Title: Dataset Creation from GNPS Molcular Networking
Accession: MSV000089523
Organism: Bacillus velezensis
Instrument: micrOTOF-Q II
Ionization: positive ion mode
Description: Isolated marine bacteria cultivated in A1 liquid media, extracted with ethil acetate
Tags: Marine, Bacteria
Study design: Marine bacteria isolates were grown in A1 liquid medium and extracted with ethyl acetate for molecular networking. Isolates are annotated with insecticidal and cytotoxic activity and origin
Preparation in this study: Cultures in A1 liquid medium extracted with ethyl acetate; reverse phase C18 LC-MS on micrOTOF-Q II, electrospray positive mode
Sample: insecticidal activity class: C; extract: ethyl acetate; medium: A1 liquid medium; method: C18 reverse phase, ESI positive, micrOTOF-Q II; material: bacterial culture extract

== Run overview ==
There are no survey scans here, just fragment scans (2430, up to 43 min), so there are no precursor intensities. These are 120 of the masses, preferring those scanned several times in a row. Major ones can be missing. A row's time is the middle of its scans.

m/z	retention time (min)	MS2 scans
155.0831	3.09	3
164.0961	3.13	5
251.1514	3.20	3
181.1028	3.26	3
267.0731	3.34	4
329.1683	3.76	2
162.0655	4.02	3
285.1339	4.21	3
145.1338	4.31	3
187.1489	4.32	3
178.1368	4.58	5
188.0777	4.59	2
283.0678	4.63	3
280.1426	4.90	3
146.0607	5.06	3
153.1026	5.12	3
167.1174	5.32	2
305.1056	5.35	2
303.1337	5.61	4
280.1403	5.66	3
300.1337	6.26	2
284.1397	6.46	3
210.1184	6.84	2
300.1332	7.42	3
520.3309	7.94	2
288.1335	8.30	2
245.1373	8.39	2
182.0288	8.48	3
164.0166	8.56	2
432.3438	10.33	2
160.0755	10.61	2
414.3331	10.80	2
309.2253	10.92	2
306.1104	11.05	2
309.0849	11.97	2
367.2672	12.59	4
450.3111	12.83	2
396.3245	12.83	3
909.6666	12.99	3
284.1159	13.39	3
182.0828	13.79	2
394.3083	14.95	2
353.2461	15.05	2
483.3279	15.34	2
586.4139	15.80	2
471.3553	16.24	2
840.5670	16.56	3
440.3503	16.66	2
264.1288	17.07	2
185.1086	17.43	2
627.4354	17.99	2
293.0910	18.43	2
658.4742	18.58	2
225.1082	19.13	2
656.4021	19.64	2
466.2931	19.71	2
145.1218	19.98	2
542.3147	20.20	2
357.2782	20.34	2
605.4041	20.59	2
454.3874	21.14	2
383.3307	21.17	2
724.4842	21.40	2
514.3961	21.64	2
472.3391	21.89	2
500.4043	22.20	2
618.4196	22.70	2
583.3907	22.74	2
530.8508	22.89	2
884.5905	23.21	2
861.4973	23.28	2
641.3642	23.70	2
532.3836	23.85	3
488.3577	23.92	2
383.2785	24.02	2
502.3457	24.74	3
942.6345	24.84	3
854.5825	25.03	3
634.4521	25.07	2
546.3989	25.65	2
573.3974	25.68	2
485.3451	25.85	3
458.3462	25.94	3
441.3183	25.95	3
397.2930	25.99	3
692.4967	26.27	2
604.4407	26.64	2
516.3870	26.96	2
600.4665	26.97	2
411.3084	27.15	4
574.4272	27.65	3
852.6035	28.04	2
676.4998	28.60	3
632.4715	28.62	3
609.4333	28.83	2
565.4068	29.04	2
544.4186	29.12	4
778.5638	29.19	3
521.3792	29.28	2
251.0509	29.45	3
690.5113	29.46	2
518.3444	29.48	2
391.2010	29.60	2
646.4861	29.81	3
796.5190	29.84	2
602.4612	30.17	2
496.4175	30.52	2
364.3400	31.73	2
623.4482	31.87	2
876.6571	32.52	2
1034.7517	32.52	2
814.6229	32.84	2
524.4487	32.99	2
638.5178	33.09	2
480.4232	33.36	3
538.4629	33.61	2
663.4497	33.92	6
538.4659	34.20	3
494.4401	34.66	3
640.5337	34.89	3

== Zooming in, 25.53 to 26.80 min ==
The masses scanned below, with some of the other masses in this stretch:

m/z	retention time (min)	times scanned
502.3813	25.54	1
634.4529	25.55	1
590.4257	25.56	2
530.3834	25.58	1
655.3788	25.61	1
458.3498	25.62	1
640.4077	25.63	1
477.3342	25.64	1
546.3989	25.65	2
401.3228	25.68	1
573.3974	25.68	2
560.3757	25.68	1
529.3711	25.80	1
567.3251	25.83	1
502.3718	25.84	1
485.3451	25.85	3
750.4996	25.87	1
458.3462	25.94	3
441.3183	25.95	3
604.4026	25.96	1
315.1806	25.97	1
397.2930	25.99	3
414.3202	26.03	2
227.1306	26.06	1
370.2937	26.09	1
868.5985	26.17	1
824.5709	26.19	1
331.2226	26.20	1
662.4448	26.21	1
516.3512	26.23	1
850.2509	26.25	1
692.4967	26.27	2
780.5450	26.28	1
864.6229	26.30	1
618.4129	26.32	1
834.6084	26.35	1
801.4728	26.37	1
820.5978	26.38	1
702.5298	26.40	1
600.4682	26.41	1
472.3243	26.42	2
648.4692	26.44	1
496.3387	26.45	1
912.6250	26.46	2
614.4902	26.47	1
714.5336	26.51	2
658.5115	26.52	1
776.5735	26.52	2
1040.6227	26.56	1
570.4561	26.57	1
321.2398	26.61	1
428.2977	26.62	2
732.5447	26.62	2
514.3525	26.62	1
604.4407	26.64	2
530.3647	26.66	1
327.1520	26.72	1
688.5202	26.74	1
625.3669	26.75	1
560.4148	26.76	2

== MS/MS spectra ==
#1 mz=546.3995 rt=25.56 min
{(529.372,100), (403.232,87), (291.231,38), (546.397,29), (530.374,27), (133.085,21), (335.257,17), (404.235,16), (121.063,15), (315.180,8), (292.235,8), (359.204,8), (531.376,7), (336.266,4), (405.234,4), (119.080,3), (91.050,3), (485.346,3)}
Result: Ion C29H56NO8+, likely [M+NH4]+ of C29H52O8; structure open. Estimated probability 0.89.
Peak formulas, by exact mass: 546.397 = C29H56NO8+ (precursor) | 529.372 = C29H53O8+ (NH3 lost) | 403.232 = C20H35O8+ | 359.204 = C18H31O7+ | 315.180 = C16H27O6+ | 291.231 = C19H31O2+ | 121.063 = C8H9O+
Structure candidates for C29H52O8 [M+NH4]+, most likely first: CCCCCCC(C)(C)c1ccc(OCCOCCOCCOCCOCCOCCOCCO)cc1, p=0.08 | CCCCCCCCCc1ccc(OCCOCCOCCOCCOCCOCCOCCO)cc1, p=0.05 | none of these, p=0.87

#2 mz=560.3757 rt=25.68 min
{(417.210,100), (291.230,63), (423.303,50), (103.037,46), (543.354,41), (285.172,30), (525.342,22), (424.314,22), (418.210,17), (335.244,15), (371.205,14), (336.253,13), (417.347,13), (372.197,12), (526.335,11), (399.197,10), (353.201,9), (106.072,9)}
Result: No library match. No confident formula. Small ions: 103.037 C4H7O3+.

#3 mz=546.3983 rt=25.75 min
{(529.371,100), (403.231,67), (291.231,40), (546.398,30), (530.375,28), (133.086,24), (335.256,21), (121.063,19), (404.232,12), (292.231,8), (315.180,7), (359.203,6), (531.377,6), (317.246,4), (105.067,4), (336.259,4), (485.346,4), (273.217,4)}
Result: Ion C29H56NO8+, likely [M+NH4]+ of C29H52O8; structure open. Estimated probability 0.89. Likely class: Benzene and substituted derivatives.
Peak formulas, by exact mass: 546.398 = C29H56NO8+ (precursor) | 529.371 = C29H53O8+ (NH3 lost) | 403.231 = C20H35O8+ | 359.203 = C18H31O7+ | 315.180 = C16H27O6+ | 291.231 = C19H31O2+ | 121.063 = C8H9O+
Structure candidates for C29H52O8 [M+NH4]+, most likely first: CCCCCCC(C)(C)c1ccc(OCCOCCOCCOCCOCCOCCOCCO)cc1, p=0.08 | CCCCCCCCCc1ccc(OCCOCCOCCOCCOCCOCCOCCO)cc1, p=0.05 | none of these, p=0.87

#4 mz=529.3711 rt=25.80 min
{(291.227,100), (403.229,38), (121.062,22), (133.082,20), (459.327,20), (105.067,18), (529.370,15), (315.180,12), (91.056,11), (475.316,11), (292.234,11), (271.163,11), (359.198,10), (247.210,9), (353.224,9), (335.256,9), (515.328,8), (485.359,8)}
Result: Tentative composition C29H53O8+. Another ion of the same compound would help confirm this. Much of the strong signal is not assigned to this ion.

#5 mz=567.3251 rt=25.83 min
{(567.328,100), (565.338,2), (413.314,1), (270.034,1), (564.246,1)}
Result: Tentative composition C29H52KO8+. Another ion of the same compound would help confirm this.

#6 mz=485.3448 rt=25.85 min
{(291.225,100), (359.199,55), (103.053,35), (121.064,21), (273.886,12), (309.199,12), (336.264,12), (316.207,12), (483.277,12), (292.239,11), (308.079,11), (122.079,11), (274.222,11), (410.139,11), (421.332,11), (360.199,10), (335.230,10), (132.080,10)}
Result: Tentative composition C27H49O7+. Another ion of the same compound would help confirm this. Much of the strong signal is not assigned to this ion.

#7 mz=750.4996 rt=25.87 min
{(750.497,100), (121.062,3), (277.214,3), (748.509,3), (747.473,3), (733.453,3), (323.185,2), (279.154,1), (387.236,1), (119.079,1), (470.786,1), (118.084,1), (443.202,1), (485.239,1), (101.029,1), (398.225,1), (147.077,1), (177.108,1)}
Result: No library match. No confident formula. Small ions: 119.079 C4H11N2O2+, 118.084 C5H12NO2+.

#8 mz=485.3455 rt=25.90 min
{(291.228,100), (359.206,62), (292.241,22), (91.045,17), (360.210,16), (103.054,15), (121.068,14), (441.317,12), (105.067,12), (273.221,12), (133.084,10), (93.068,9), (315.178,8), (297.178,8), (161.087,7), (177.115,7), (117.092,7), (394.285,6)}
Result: Tentative composition C27H49O7+. Estimated probability 0.57.
Peak formulas, by exact mass: 441.317 = C25H45O6+ (C2H4O lost) | 359.206 = C18H31O7+ | 315.178 = C16H27O6+ | 291.228 = C19H31O2+ | 117.092 = C6H13O2+ | 103.054 = C8H7+ | 93.068 = C7H9+
Structure candidates for C27H48O7 [M+H]+, most likely first: CCCCCCCCCc1ccc(OCCOCCOCCOCCOCCOCCO)cc1, p=0.38 | CCCCCCCCCc1ccccc1OCCOCCOCCOCCOCCOCCO, p=0.04 | none of these, p=0.58

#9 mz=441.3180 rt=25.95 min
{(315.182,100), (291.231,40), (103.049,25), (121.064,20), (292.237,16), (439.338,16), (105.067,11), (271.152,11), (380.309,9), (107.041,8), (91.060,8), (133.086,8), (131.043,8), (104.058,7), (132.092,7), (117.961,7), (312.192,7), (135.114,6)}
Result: Tentative composition C25H45O6+. Another ion of the same compound would help confirm this. Estimated probability 0.52.
Peak formulas, by exact mass: 315.182 = C16H27O6+ | 291.231 = C19H31O2+ | 271.152 = C14H23O5+ | 121.064 = C8H9O+

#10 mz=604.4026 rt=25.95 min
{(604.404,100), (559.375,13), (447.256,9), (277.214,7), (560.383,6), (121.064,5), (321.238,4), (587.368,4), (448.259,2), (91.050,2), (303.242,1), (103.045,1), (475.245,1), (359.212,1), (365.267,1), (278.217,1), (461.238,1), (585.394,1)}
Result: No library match. No confident formula. Mass differences fit NH3 to 587.368, CH3NO to 559.375.

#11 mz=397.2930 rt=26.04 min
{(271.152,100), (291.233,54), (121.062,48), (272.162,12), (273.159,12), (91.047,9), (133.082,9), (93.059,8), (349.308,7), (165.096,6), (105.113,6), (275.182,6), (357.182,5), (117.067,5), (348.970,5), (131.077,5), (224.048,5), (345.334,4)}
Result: Tentative composition C23H41O5+. Another ion of the same compound would help confirm this. Estimated probability 0.76.
Peak formulas, by exact mass: 291.233 = C19H31O2+ | 275.182 = C14H27O5+ | 271.152 = C14H23O5+ | 121.062 = C8H9O+

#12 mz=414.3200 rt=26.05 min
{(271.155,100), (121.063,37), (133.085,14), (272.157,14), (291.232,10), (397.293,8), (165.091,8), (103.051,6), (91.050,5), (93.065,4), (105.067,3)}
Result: Tentatively CCCCCCC(C)(C)c1ccc(OCCOCCOCCOCCO)cc1 or a related isomer (C23H40O5, [M+NH4]+). Estimated probability 0.51.
Peak formulas, by exact mass: 397.293 = C23H41O5+ (NH3 lost) | 271.155 = C14H23O5+ | 165.091 = C10H13O2+ | 121.063 = C8H9O+
Structure candidates for C23H40O5 [M+NH4]+, most likely first: CCCCCCC(C)(C)c1ccc(OCCOCCOCCOCCO)cc1, p=0.41 | none of these, p=0.59

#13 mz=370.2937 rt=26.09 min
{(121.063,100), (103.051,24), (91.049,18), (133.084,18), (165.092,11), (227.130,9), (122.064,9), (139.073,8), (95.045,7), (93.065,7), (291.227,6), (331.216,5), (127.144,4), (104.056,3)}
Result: Ion C21H40NO4+, likely [M+NH4]+ of C21H36O4; structure open. Estimated probability 0.83.
Peak formulas, by exact mass: 291.227 = C19H31O2+ | 165.092 = C10H13O2+ | 121.063 = C8H9O+
Structure candidates for C21H36O4 [M+NH4]+, most likely first: CCCCCCC(C)(C)c1ccc(OCCOCCOCCO)cc1, p=0.16 | none of these, p=0.84

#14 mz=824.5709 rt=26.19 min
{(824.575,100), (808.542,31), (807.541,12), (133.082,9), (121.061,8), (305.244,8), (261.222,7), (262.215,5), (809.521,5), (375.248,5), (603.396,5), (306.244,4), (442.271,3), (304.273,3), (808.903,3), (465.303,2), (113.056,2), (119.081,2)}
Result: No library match. No confident formula. Mass differences fit NH3 to 807.541.

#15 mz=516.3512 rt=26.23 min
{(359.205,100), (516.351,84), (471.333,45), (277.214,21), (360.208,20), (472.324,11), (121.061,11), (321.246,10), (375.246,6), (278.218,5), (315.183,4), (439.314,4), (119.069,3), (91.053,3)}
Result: Tentative composition C27H50NO8+. Estimated probability 0.69.
Peak formulas, by exact mass: 516.351 = C27H50NO8+ (precursor) | 472.324 = C25H46NO7+ (C2H4O lost) | 471.333 = C26H47O7+ (CH3NO lost) | 359.205 = C18H31O7+ | 277.214 = C18H29O2+
Structure candidates for C27H46O8 [M+NH4]+, most likely first: CC(C)(C)CC(C)(C)c1ccc(OCCOCCOCCOCCOCCOCCOC=O)cc1 (in silico), p=0.17 | none of these, p=0.83

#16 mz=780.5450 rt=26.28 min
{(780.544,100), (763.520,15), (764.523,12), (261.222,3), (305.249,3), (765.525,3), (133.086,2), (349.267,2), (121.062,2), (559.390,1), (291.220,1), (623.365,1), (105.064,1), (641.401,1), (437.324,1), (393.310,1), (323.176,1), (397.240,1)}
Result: Ion C40H78NO13+, likely [M+NH4]+ of C40H74O13; structure open. Estimated probability 0.87.
Peak formulas, by exact mass: 780.544 = C40H78NO13+ (precursor) | 763.520 = C40H75O13+ (NH3 lost) | 641.401 = C31H61O13+ | 623.365 = C30H55O13+ | 393.310 = C28H41O+ | 323.176 = C25H23+ | 305.249 = C20H33O2+ | 261.222 = C18H29O+ | 133.086 = C6H13O3+
Structure candidates for C40H74O13 [M+NH4]+, most likely first: CCCCCCCCCCc1ccc(OCCOCCOCCOCCOCCOCCOCCOCCOCCOCCOCCOCCO)cc1 (in silico), p=0.14 | CCCCCCCCCc1cc(C)ccc1OCCOCCOCCOCCOCCOCCOCCOCCOCCOCCOCCOCCO, p=0.04 | none of these, p=0.82

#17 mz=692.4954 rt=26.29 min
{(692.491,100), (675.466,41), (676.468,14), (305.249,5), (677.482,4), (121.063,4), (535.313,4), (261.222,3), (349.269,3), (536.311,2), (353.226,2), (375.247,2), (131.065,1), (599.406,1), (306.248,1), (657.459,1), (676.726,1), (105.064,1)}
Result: Ion C36H70NO11+, likely [M+NH4]+ of C36H66O11; structure open. Estimated probability 0.75.
Peak formulas, by exact mass: 692.491 = C36H70NO11+ (precursor) | 675.466 = C36H67O11+ (NH3 lost) | 535.313 = C26H47O11+ | 349.269 = C22H37O3+ | 305.249 = C20H33O2+ | 261.222 = C18H29O+ | 121.063 = C8H9O+
Structure candidates for C36H66O11 [M+NH4]+, most likely first: CCCCCCCCCCc1ccc(OCCOCCOCCOCCOCCOCCOCCOCCOCCOCCO)cc1 (in silico), p=0.15 | none of these, p=0.85

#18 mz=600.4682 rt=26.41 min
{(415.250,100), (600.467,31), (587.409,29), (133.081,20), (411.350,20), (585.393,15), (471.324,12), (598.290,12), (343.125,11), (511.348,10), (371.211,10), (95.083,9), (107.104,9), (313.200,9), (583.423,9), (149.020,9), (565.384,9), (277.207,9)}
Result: The ion is C30H66NO10+. This scan alone may not settle the call.

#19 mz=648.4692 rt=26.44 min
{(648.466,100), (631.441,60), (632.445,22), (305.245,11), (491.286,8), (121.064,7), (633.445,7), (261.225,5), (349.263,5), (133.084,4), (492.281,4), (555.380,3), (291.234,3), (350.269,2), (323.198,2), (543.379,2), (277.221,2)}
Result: Ion C34H66NO10+, likely [M+NH4]+ of C34H62O10; structure open. Estimated probability 0.81.
Peak formulas, by exact mass: 648.466 = C34H66NO10+ (precursor) | 631.441 = C34H63O10+ (NH3 lost) | 492.281 = C23H42NO10+ | 491.286 = C24H43O10+ | 305.245 = C20H33O2+ | 291.234 = C19H31O2+ | 121.064 = C8H9O+
Structure candidates for C34H62O10 [M+NH4]+, most likely first: CCCCCCCCCCc1ccc(OCCOCCOCCOCCOCCOCCOCCOCCOCCO)cc1 (in silico), p=0.16 | CCC(C)(C)c1ccc(OCCOCCOCCOCCOCCOCCOCCOCCOCCO)c(C(C)(C)CC)c1, p=0.07 | none of these, p=0.77

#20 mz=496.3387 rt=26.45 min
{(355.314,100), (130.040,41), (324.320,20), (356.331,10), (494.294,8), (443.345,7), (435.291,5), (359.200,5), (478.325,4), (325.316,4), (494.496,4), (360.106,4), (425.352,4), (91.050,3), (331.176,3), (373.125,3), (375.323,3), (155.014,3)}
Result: Level 3: LPE 19:0 | C24H50NO7P | [M+H]+.
Peak formulas, by exact mass: 478.325 = C24H49NO6P+ (H2O lost)

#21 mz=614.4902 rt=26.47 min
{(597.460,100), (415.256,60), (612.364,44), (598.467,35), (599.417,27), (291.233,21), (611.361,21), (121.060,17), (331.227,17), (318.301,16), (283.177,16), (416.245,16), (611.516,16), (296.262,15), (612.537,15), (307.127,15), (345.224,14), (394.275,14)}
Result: Tentative composition C31H68NO10+. This scan alone may not settle the call.

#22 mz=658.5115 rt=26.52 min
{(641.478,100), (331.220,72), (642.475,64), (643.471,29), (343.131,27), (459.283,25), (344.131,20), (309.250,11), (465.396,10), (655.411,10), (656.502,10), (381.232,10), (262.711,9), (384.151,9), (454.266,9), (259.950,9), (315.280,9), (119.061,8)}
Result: Tentative composition C33H72NO11+. This scan alone may not settle the call.

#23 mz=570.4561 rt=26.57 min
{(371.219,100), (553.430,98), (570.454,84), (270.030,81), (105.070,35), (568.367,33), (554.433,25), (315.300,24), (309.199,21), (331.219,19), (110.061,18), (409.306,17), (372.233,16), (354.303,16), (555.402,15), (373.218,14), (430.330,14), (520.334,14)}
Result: Tentative composition C29H64NO9+. This scan alone may not settle the call.

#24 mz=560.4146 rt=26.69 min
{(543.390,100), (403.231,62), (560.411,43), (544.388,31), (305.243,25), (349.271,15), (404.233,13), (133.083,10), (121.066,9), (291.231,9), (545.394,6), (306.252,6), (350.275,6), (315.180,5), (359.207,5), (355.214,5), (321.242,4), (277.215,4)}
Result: Ion C30H58NO8+, likely [M+NH4]+ of C30H54O8; structure open. Estimated probability 0.78.
Peak formulas, by exact mass: 560.411 = C30H58NO8+ (precursor) | 543.390 = C30H55O8+ (NH3 lost) | 403.231 = C20H35O8+ | 359.207 = C18H31O7+ | 315.180 = C16H27O6+ | 305.243 = C20H33O2+ | 291.231 = C19H31O2+ | 121.066 = C8H9O+

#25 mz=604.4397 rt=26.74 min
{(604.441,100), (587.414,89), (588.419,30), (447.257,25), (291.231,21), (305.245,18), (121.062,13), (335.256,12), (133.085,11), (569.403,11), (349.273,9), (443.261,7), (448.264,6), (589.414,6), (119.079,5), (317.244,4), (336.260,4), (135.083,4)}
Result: Ion C32H62NO9+, likely [M+NH4]+ of C32H58O9; structure open. Estimated probability 0.89.
Peak formulas, by exact mass: 604.441 = C32H62NO9+ (precursor) | 587.414 = C32H59O9+ (NH3 lost) | 569.403 = C32H57O8+ (H2O + NH3 lost) | 447.257 = C22H39O9+ | 317.244 = C21H33O2+ | 305.245 = C20H33O2+ | 291.231 = C19H31O2+

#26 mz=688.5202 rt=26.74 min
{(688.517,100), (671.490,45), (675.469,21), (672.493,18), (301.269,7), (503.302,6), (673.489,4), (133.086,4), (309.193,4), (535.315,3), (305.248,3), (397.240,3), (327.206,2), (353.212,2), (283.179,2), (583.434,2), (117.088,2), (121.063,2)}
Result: Tentative composition C34H74NO12+. Estimated probability 0.80.
Peak formulas, by exact mass: 688.517 = C34H74NO12+ (precursor) | 671.490 = C34H71O12+ (NH3 lost) | 503.302 = C22H47O12+ | 327.206 = C25H27+ | 305.248 = C20H33O2+ | 301.269 = C18H37O3+ | 133.086 = C6H13O3+

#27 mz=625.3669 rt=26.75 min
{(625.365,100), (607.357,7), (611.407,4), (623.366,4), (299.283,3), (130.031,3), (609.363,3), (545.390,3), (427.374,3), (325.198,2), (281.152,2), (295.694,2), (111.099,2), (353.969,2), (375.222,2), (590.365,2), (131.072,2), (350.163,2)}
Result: Tentative composition C32H58KO9+. Another ion of the same compound would help confirm this.

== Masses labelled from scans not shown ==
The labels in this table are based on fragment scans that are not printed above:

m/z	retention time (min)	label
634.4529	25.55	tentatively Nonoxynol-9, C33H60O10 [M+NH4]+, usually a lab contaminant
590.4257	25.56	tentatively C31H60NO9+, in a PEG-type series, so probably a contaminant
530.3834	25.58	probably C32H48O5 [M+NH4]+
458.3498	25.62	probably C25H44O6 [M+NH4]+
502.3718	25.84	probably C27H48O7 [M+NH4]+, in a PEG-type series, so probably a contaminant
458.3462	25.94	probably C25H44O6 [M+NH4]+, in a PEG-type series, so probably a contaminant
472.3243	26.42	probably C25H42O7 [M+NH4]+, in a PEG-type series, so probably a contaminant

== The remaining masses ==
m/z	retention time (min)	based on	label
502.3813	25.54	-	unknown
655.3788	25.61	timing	probably [M+K]+ of the molecule that gives 634.4529 (tentatively Nonoxynol-9), usually a lab contaminant
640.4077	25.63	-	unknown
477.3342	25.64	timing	probably [M+H-2H2O]+ of the molecule that gives 530.3834 (C32H48O5)
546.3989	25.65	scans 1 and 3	probably C29H52O8 [M+NH4]+, in a PEG-type series, so probably a contaminant
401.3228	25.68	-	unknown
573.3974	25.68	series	likely a PEG-type polymer or detergent, in a series 44.026 Da apart in neutral mass
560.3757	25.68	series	likely a PEG-type polymer or detergent, in a series 44.026 Da apart in neutral mass
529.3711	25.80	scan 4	tentatively C29H53O8+ (the spectrum may be mixed), in a PEG-type series, so probably a contaminant
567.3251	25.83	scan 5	tentatively C29H52KO8+
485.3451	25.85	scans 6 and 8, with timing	probably [M+H]+ of the molecule that gives 502.3718 (C27H48O7), in a PEG-type series, so probably a contaminant
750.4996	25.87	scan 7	unknown
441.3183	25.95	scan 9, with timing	probably [M+H]+ of the molecule that gives 458.3462 (C25H44O6), in a PEG-type series, so probably a contaminant
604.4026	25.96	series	likely a PEG-type polymer or detergent, in a series 44.026 Da apart in neutral mass
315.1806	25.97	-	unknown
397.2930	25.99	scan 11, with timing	probably [M+H]+ of the molecule that gives 414.3202 (tentatively CCCCCCC(C)(C)c1ccc(OCCOCCOCCOCCO)cc1 or an isomer), usually a lab contaminant
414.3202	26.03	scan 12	tentatively CCCCCCC(C)(C)c1ccc(OCCOCCOCCOCCO)cc1 or an isomer, C23H40O5 [M+NH4]+, usually a lab contaminant
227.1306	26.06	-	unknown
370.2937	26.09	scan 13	probably C21H36O4 [M+NH4]+
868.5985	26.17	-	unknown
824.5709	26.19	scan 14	unknown
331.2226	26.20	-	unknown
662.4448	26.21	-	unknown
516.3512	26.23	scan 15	tentatively C27H50NO8+, in a PEG-type series, so probably a contaminant
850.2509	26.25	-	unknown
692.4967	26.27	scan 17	probably C36H66O11 [M+NH4]+
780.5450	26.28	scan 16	probably C40H74O13 [M+NH4]+
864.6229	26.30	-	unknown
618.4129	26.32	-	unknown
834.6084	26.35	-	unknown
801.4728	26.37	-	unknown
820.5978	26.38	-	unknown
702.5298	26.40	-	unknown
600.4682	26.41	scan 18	probably C30H66NO10+
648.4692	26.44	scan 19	probably C34H62O10 [M+NH4]+
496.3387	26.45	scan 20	LPE 19:0, C24H50NO7P [M+H]+
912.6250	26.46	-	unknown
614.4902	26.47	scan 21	tentatively C31H68NO10+
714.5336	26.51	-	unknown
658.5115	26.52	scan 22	tentatively C33H72NO11+
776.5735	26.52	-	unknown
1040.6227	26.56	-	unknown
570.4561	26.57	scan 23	tentatively C29H64NO9+
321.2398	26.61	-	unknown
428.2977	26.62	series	likely a PEG-type polymer or detergent, in a series 44.026 Da apart in neutral mass
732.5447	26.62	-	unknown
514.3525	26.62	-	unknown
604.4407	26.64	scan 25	probably C32H58O9 [M+NH4]+, in a PEG-type series, so probably a contaminant
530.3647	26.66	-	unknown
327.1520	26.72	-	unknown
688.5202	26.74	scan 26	tentatively C34H74NO12+
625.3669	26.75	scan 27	tentatively C32H58KO9+
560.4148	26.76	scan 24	probably C30H54O8 [M+NH4]+, in a PEG-type series, so probably a contaminant

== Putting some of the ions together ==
- At 25.55 min, 2 masses probably come from one molecule, tentatively Nonoxynol-9 (C33H60O10), usually a lab contaminant: 634.4529 [M+NH4]+ and 655.3788 [M+K]+.
- At 25.58 min, 2 masses probably come from one molecule, C32H48O5: 530.3834 [M+NH4]+ and 477.3342 [M+H-2H2O]+.
- At 25.84 min, 2 masses probably come from one molecule, C27H48O7, in a PEG-type series, so probably a contaminant: 502.3718 [M+NH4]+ and 485.3451 [M+H]+.
- At 25.94 min, 2 masses probably come from one molecule, C25H44O6, in a PEG-type series, so probably a contaminant: 458.3462 [M+NH4]+ and 441.3183 [M+H]+.
- At 26.03 min, 2 masses probably come from one molecule, tentatively CCCCCCC(C)(C)c1ccc(OCCOCCOCCOCCO)cc1 or an isomer (C23H40O5), usually a lab contaminant: 414.3202 [M+NH4]+ and 397.2930 [M+H]+.